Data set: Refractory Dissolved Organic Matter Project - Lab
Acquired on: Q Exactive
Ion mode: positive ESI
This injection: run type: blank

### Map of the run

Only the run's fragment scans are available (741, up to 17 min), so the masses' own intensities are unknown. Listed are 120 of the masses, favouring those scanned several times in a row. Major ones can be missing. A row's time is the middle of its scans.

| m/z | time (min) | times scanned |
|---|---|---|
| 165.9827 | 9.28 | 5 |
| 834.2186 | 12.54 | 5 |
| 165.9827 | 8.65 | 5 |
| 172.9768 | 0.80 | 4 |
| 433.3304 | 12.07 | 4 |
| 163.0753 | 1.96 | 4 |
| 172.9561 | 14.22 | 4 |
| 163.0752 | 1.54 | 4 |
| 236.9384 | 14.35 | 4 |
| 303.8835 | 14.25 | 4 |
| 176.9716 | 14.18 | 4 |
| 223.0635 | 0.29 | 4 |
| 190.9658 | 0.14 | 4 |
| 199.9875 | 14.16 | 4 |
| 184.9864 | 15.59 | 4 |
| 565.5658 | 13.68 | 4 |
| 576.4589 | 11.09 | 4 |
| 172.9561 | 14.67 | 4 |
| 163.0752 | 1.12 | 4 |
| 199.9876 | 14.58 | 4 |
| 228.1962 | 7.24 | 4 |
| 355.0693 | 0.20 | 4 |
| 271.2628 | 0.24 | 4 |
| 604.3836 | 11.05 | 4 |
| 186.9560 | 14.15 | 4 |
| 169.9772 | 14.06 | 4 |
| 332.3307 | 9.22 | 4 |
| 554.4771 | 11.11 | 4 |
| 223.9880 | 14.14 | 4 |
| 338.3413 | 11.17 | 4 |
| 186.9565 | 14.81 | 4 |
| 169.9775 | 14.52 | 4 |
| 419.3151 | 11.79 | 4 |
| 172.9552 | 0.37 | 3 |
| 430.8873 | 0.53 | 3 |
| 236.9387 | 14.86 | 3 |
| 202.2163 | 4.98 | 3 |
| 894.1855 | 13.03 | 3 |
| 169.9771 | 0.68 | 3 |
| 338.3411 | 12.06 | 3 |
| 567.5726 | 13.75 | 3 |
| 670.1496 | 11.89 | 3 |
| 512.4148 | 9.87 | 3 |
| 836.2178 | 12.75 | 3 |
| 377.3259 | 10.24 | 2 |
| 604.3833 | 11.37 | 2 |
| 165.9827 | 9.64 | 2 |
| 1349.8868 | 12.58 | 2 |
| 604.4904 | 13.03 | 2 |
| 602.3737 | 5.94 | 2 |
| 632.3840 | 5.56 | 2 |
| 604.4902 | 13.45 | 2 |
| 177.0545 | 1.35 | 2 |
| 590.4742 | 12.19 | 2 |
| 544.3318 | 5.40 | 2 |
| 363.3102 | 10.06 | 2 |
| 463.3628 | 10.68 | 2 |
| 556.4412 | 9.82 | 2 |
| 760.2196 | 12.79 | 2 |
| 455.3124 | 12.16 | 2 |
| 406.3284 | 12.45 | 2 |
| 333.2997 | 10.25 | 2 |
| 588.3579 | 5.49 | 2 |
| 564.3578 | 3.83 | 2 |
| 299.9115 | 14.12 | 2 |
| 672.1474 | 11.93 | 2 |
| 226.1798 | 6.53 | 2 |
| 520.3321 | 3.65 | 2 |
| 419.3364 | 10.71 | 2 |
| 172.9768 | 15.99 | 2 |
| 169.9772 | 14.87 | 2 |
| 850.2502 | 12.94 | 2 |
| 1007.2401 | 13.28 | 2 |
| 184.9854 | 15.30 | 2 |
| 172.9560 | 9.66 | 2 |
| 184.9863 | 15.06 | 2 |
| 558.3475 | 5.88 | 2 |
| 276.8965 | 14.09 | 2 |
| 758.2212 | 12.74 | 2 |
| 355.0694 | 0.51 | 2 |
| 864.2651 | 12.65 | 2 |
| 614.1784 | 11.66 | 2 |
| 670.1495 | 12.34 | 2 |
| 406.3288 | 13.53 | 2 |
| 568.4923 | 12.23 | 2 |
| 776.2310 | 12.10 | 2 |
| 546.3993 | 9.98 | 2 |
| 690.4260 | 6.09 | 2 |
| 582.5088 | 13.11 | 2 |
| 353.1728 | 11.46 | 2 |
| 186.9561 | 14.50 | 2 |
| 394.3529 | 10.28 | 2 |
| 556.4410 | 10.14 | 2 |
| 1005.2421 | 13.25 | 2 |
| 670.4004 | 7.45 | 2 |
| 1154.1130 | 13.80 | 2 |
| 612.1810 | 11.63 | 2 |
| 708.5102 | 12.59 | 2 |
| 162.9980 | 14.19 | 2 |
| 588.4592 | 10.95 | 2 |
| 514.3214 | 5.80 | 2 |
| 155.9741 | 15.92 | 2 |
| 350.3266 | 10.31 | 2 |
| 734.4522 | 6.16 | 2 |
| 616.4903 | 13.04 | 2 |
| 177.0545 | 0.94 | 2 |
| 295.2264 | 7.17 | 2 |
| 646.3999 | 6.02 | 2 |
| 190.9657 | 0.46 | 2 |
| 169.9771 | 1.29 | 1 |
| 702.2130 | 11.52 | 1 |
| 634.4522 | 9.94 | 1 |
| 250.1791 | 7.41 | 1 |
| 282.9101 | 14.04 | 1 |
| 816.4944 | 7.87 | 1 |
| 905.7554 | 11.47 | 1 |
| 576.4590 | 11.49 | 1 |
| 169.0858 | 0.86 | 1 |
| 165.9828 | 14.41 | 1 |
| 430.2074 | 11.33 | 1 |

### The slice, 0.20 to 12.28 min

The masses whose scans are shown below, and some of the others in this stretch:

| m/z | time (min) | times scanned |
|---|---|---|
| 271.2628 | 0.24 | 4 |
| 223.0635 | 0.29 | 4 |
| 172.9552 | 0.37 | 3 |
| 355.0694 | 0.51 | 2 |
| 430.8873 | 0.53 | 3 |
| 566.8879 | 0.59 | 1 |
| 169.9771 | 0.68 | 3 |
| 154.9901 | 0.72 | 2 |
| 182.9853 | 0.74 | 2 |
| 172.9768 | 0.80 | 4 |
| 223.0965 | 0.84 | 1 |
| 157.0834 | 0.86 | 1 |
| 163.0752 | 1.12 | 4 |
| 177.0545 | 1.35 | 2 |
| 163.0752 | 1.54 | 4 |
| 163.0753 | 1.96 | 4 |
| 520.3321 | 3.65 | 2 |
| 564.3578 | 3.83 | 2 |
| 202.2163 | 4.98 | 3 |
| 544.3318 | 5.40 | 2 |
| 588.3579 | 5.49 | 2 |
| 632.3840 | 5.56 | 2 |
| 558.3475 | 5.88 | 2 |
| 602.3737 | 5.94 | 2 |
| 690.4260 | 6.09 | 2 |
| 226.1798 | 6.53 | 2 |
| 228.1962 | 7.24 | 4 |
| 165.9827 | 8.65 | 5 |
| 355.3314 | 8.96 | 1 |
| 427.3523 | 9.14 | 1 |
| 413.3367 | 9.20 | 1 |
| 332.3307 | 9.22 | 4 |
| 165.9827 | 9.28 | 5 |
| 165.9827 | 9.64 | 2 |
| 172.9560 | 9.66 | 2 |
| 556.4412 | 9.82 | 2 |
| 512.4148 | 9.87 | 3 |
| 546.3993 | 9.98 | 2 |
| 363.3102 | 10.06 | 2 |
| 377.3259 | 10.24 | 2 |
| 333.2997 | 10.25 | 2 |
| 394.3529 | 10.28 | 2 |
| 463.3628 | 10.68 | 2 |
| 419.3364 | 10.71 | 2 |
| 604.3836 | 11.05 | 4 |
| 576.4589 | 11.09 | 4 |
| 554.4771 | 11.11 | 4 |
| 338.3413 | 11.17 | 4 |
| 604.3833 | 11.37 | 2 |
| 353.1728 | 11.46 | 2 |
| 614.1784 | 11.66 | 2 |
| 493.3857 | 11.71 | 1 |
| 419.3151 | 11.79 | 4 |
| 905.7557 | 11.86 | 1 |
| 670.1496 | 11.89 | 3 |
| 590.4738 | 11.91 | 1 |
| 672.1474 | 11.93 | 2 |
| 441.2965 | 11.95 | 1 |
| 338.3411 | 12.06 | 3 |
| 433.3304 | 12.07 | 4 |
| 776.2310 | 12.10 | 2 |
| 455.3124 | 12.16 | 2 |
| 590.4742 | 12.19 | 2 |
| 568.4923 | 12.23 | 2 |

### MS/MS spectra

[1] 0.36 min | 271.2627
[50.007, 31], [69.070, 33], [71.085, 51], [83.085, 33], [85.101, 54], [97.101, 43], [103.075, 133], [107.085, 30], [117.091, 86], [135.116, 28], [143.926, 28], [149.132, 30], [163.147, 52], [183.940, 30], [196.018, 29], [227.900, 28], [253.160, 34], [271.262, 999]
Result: Ion C17H35O2+, likely [M+H]+ of C17H34O2; structure open. Likely class: Fatty Acyls.
Possible structures for C17H34O2 [M+H]+ (probability):
Methyl hexadecanoate, CCCCCCCCCCCCCCCC(=O)OC (19%)
not listed (81%)
Peak assignments:
69.070 C5H9+
71.085 C5H11+
83.085 C6H11+
85.101 C6H13+
97.101 C7H13+
103.075 C5H11O2+
107.085 C8H11+
117.091 C6H13O2+
135.116 C10H15+
149.132 C11H17+
271.262 C17H35O2+ (precursor)

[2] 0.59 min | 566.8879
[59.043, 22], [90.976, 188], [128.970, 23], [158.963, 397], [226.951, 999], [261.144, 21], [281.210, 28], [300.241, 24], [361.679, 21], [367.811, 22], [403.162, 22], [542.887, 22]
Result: Likely salt cluster ion.

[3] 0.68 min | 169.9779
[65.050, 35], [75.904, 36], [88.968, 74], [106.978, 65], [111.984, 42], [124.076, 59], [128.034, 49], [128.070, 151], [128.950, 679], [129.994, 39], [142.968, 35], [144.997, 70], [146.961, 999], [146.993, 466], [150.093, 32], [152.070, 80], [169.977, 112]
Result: Likely inorganic or metal-containing ion.

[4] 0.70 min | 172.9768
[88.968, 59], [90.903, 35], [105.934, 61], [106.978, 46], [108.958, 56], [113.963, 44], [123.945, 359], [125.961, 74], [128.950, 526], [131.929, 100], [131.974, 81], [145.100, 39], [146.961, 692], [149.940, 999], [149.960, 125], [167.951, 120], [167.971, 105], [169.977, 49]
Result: Likely inorganic or metal-containing ion.

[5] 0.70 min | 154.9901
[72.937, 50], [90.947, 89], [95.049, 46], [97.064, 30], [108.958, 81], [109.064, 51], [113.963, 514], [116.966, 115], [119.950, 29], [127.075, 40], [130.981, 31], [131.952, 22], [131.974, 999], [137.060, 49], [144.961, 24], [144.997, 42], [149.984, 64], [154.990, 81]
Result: Likely inorganic or metal-containing ion.

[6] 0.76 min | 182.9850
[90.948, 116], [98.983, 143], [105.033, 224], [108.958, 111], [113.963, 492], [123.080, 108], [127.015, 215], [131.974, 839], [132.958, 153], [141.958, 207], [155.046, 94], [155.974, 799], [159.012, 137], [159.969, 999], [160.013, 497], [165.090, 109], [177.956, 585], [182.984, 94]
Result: Likely inorganic or metal-containing ion.

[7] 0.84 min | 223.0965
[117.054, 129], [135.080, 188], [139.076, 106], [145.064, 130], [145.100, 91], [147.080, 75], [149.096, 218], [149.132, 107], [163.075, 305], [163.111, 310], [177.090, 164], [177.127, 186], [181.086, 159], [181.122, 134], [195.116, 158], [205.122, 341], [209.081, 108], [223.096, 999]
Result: Best ion formula, uncertain: C12H15O4+.
Peak assignments:
117.054 C5H9O3+
135.080 C9H11O+
139.076 C8H11O2+
145.064 C10H9O+
145.100 C11H13+
147.080 C10H11O+
149.096 C10H13O+
163.075 C10H11O2+
177.090 C11H13O2+
181.086 C10H13O3+
209.081 C11H13O4+
223.096 C12H15O4+ (precursor)

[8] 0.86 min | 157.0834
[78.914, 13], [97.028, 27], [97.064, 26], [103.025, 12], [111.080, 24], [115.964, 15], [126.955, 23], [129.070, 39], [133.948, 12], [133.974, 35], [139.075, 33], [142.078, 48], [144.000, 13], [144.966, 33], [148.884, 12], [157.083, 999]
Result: Small ions: 97.028 C5H5O2+. No formula scored well. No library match.

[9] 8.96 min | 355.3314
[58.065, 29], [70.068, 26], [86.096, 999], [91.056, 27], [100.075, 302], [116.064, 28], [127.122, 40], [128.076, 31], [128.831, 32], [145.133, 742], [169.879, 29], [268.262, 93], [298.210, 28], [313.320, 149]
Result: Ion C21H43N2O2+, likely [M+H]+ of C21H42N2O2; structure open. Likely class: Carboximidic acids and derivatives.
Possible structures for C21H42N2O2 [M+H]+ (probability):
CCCCCCCCCCCCCC(=O)NCCCCCNC(C)=O (in silico) (20%)
not listed (80%)
Peak assignments:
86.096 C5H12N+
100.075 C5H10NO+
145.133 C7H17N2O+
268.262 C17H34NO+
313.320 C19H41N2O+

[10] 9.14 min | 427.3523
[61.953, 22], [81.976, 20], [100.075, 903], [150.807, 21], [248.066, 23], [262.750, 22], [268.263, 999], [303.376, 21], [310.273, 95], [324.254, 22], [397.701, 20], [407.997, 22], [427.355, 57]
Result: Composition C24H47N2O4+; not identified further.
Peak assignments:
100.075 C5H10NO+
268.263 C17H34NO+
310.273 C19H36NO2+
427.355 C24H47N2O4+ (precursor)

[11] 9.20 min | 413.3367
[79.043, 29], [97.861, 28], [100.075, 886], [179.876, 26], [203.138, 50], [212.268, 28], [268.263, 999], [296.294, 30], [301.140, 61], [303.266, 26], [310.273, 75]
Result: Formula only (level 4): C23H44N2O4, [M+H]+.
Peak assignments:
100.075 C5H10NO+
203.138 C9H19N2O3+
268.263 C17H34NO+
310.273 C19H36NO2+

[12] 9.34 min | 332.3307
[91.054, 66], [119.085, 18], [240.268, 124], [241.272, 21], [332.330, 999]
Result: Benzyl-dimethyl-tetradecylammonium, CCCCCCCCCCCCCC[N+](C)(C)Cc1ccccc1 or a close isomer (C23H42N, [M]+). Likely class: Benzene and substituted derivatives.
Peak assignments:
91.054 C7H7+
119.085 C9H11+
240.268 C16H34N+
332.330 C23H42N+ (precursor)

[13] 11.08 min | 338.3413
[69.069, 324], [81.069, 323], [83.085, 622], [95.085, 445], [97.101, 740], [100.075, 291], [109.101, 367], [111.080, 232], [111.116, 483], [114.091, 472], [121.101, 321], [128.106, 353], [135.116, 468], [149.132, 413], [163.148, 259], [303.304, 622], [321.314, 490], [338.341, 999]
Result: Ion C22H44NO+, likely [M+H]+ of C22H43NO; structure open. Likely class: Fatty Acyls.
Peak assignments:
69.069 C5H9+
81.069 C6H9+
83.085 C6H11+
95.085 C7H11+
97.101 C7H13+
100.075 C5H10NO+
109.101 C8H13+
111.080 C7H11O+
111.116 C8H15+
114.091 C6H12NO+
121.101 C9H13+
128.106 C7H14NO+
135.116 C10H15+
149.132 C11H17+
163.148 C12H19+
303.304 C22H39+
321.314 C22H41O+
338.341 C22H44NO+ (precursor)

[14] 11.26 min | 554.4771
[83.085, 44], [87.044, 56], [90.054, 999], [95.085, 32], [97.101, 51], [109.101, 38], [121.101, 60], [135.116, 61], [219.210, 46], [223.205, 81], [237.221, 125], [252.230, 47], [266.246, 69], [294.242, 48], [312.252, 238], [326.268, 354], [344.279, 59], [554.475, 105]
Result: Composition C33H64NO5+; not identified further. Likely class: Carboxylic acids and derivatives.
Peak assignments:
83.085 C6H11+
87.044 C4H7O2+
90.054 C3H8NO2+
97.101 C7H13+
121.101 C9H13+
135.116 C10H15+
219.210 C16H27+
223.205 C15H27O+
237.221 C16H29O+
252.230 C16H30NO+
266.246 C17H32NO+
294.242 C18H32NO2+
312.252 C18H34NO3+
326.268 C19H36NO3+
344.279 C19H38NO4+
554.475 C33H64NO5+ (precursor)

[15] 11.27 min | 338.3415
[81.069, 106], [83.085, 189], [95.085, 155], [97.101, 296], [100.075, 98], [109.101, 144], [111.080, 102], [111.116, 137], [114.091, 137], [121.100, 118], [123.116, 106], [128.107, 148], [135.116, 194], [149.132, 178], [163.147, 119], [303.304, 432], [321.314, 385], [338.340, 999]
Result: Ion C22H44NO+, likely [M+H]+ of C22H43NO; structure open. Likely class: Fatty Acyls.
Peak assignments:
81.069 C6H9+
83.085 C6H11+
95.085 C7H11+
97.101 C7H13+
100.075 C5H10NO+
109.101 C8H13+
111.080 C7H11O+
111.116 C8H15+
114.091 C6H12NO+
121.100 C9H13+
123.116 C9H15+
128.107 C7H14NO+
135.116 C10H15+
149.132 C11H17+
163.147 C12H19+
303.304 C22H39+
321.314 C22H41O+
338.340 C22H44NO+ (precursor)

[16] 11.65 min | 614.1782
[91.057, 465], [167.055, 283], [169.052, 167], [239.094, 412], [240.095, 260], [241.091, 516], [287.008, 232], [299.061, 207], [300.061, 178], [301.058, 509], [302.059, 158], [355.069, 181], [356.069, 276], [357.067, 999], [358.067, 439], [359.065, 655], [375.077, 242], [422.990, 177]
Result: No formula scored well. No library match.

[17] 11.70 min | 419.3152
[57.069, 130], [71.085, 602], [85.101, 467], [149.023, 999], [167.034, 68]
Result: C26H43O4+ fits the precursor's mass; [M+H]+ of C26H42O4. Structure not assigned.
Peak assignments:
57.069 C4H9+
71.085 C5H11+
85.101 C6H13+
149.023 C8H5O3+
167.034 C8H7O4+

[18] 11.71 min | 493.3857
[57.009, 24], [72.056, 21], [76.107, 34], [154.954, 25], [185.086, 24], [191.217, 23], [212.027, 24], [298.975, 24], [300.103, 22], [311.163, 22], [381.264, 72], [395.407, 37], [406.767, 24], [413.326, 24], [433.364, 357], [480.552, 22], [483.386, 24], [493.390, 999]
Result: Neutral losses: C2H4O2 to 433.364, H3PO4 to 395.407. No formula scored well. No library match.

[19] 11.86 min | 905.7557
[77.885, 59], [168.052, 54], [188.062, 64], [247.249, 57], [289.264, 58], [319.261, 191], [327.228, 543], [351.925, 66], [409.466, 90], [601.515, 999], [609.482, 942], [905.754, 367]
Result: Best ion formula, uncertain: C57H102NaO6+.
Peak assignments:
319.261 C21H35O2+
327.228 C20H32NaO2+
905.754 C57H102NaO6+ (precursor)

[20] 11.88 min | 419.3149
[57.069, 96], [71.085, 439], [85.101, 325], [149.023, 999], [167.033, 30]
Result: Tentative formulas, best first: C26H43O4+, score 0.90. The first would be C26H42O4 as [M+H]+. Assuming C26H43O4+: peaks explained: 149.023 C8H5O3+, 85.101 C6H13+, 71.085 C5H11+, 57.069 C4H9+. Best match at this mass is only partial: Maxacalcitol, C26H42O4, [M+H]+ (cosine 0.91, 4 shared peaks). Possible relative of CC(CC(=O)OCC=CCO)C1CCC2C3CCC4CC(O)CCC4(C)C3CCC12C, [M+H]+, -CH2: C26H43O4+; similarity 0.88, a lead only.

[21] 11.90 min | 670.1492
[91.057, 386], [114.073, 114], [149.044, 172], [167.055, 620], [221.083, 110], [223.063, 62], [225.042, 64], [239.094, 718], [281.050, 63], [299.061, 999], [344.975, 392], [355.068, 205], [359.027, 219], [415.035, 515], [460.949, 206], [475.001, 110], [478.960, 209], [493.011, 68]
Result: Likely siloxane background ion.

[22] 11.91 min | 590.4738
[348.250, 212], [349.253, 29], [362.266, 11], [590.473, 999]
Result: Ion C34H65NNaO5+, likely [M+Na]+ of C34H65NO5; structure open. Likely class: Carboxylic acids and derivatives.
Peak assignments:
348.250 C19H35NNaO3+
590.473 C34H65NNaO5+ (precursor)

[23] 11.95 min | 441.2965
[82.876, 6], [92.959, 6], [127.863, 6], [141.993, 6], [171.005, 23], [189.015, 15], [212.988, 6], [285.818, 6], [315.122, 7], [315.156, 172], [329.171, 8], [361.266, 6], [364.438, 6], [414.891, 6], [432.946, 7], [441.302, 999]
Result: Tentative formulas, best first: C21H46O7P+, score 0.48. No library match.

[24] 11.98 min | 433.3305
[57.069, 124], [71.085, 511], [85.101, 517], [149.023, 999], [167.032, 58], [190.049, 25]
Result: Ion C27H45O4+, likely [M+H]+ of C27H44O4; structure open. Likely class: Benzene and substituted derivatives.
Possible structures for C27H44O4 [M+H]+ (probability):
CC(C)CCCCCCCOC(=O)c1ccccc1C(=O)OCCCCCCC(C)C (14%)
2-O-decyl 1-O-nonyl benzene-1,2-dicarboxylate, CCCCCCCCCCOC(=O)c1ccccc1C(=O)OCCCCCCCCC (9%)
not listed (77%)
Peak assignments:
57.069 C4H9+
71.085 C5H11+
85.101 C6H13+
149.023 C8H5O3+
167.032 C8H7O4+

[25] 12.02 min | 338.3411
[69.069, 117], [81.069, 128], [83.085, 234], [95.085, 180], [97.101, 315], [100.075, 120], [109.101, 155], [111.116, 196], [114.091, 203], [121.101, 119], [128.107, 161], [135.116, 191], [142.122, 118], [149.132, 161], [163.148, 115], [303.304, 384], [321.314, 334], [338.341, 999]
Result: Ion C22H44NO+, likely [M+H]+ of C22H43NO; structure open. Likely class: Fatty Acyls.
Peak assignments:
69.069 C5H9+
81.069 C6H9+
83.085 C6H11+
95.085 C7H11+
97.101 C7H13+
100.075 C5H10NO+
109.101 C8H13+
111.116 C8H15+
114.091 C6H12NO+
121.101 C9H13+
128.107 C7H14NO+
135.116 C10H15+
142.122 C8H16NO+
149.132 C11H17+
163.148 C12H19+
303.304 C22H39+
321.314 C22H41O+
338.341 C22H44NO+ (precursor)

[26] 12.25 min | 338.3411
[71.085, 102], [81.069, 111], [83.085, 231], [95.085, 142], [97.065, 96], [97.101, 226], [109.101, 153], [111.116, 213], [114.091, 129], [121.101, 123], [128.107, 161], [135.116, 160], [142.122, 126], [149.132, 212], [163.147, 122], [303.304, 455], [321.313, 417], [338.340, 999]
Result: Ion C22H44NO+, likely [M+H]+ of C22H43NO; structure open. Likely class: Fatty Acyls.
Peak assignments:
71.085 C5H11+
81.069 C6H9+
83.085 C6H11+
95.085 C7H11+
97.065 C6H9O+
97.101 C7H13+
109.101 C8H13+
111.116 C8H15+
114.091 C6H12NO+
121.101 C9H13+
128.107 C7H14NO+
135.116 C10H15+
142.122 C8H16NO+
149.132 C11H17+
163.147 C12H19+
303.304 C22H39+
321.313 C22H41O+
338.340 C22H44NO+ (precursor)

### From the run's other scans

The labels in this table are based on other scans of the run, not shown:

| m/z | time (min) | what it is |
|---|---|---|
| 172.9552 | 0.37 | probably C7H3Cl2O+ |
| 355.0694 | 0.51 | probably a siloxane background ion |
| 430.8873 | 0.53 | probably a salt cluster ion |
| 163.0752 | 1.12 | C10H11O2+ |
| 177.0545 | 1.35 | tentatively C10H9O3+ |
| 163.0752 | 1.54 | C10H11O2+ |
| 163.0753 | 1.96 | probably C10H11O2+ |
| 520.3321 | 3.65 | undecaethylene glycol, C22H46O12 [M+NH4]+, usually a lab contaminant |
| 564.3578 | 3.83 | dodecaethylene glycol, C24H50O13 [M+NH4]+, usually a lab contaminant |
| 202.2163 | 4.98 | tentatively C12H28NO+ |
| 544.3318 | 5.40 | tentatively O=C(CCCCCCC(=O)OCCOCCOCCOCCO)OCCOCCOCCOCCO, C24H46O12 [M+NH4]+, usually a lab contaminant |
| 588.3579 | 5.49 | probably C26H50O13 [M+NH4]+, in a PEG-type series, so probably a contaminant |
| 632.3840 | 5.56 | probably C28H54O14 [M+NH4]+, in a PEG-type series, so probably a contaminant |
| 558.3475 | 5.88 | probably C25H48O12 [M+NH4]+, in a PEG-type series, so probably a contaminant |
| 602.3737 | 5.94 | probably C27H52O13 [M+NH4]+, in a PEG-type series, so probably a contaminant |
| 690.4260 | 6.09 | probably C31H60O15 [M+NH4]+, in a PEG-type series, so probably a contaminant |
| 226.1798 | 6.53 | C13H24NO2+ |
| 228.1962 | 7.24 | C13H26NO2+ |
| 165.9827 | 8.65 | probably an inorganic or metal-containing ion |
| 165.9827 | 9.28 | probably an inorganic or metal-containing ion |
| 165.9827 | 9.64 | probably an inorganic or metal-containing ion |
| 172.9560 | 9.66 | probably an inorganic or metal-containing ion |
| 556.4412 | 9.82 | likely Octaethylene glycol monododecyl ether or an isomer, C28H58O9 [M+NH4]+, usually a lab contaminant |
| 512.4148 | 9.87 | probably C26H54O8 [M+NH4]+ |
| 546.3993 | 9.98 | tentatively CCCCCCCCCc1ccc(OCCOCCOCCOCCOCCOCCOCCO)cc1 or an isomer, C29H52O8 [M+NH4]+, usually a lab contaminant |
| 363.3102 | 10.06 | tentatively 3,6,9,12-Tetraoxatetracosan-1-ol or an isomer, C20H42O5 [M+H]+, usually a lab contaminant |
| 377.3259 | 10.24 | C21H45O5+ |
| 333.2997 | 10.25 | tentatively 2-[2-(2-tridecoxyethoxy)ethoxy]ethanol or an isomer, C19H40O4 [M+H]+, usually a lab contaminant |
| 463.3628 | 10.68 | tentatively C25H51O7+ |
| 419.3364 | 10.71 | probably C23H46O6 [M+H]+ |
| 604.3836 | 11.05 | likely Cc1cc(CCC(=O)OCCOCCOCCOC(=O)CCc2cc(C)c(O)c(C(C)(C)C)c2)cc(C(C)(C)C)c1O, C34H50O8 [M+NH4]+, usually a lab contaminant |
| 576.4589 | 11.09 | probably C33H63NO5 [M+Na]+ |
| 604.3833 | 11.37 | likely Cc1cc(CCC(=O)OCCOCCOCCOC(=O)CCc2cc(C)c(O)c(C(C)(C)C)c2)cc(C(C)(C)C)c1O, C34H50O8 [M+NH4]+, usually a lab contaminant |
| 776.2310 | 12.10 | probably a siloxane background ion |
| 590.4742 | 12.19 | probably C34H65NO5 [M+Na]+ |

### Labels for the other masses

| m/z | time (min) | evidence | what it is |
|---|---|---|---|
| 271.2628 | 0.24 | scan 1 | probably C17H34O2 [M+H]+ |
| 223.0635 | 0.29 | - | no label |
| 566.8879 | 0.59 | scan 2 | probably a salt cluster ion |
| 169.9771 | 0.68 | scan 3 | probably an inorganic or metal-containing ion |
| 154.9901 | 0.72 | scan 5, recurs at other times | probably an inorganic or metal-containing ion (perhaps background, or a peak's tail) |
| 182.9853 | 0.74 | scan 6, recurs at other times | probably an inorganic or metal-containing ion (perhaps background, or a peak's tail) |
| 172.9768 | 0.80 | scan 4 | probably an inorganic or metal-containing ion |
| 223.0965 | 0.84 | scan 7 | tentatively C12H15O4+ |
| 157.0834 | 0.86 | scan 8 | no label |
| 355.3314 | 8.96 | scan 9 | probably C21H42N2O2 [M+H]+ |
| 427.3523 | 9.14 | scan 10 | C24H47N2O4+ |
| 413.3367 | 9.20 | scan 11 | probably C23H44N2O4 [M+H]+ |
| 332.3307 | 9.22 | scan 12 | Benzyl-dimethyl-tetradecylammonium or an isomer, C23H42N [M]+, usually a lab contaminant |
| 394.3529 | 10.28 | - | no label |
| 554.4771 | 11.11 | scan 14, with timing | probably [M+H]+ of the molecule that gives 576.4589 (C33H63NO5) |
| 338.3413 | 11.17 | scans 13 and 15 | probably C22H43NO [M+H]+ |
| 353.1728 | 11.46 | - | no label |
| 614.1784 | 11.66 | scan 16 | no label |
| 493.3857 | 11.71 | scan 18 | no label |
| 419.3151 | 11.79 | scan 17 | probably C26H42O4 [M+H]+ |
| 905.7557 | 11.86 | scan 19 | tentatively C57H102NaO6+ |
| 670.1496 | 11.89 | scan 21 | probably a siloxane background ion |
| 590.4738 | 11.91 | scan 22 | probably C34H65NO5 [M+Na]+ |
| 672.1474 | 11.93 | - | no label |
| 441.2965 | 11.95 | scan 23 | no label |
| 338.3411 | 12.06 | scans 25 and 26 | probably C22H43NO [M+H]+ |
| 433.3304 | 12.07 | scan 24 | probably C27H44O4 [M+H]+ |
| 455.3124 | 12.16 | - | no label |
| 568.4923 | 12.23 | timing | probably [M+H]+ of the molecule that gives 590.4742 (C34H65NO5) |

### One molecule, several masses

- At 11.09 min, 2 masses probably come from one molecule, C33H63NO5: 576.4589 [M+Na]+ and 554.4771 [M+H]+.
- At 12.19 min, 2 masses probably come from one molecule, C34H65NO5: 590.4742 [M+Na]+ and 568.4923 [M+H]+.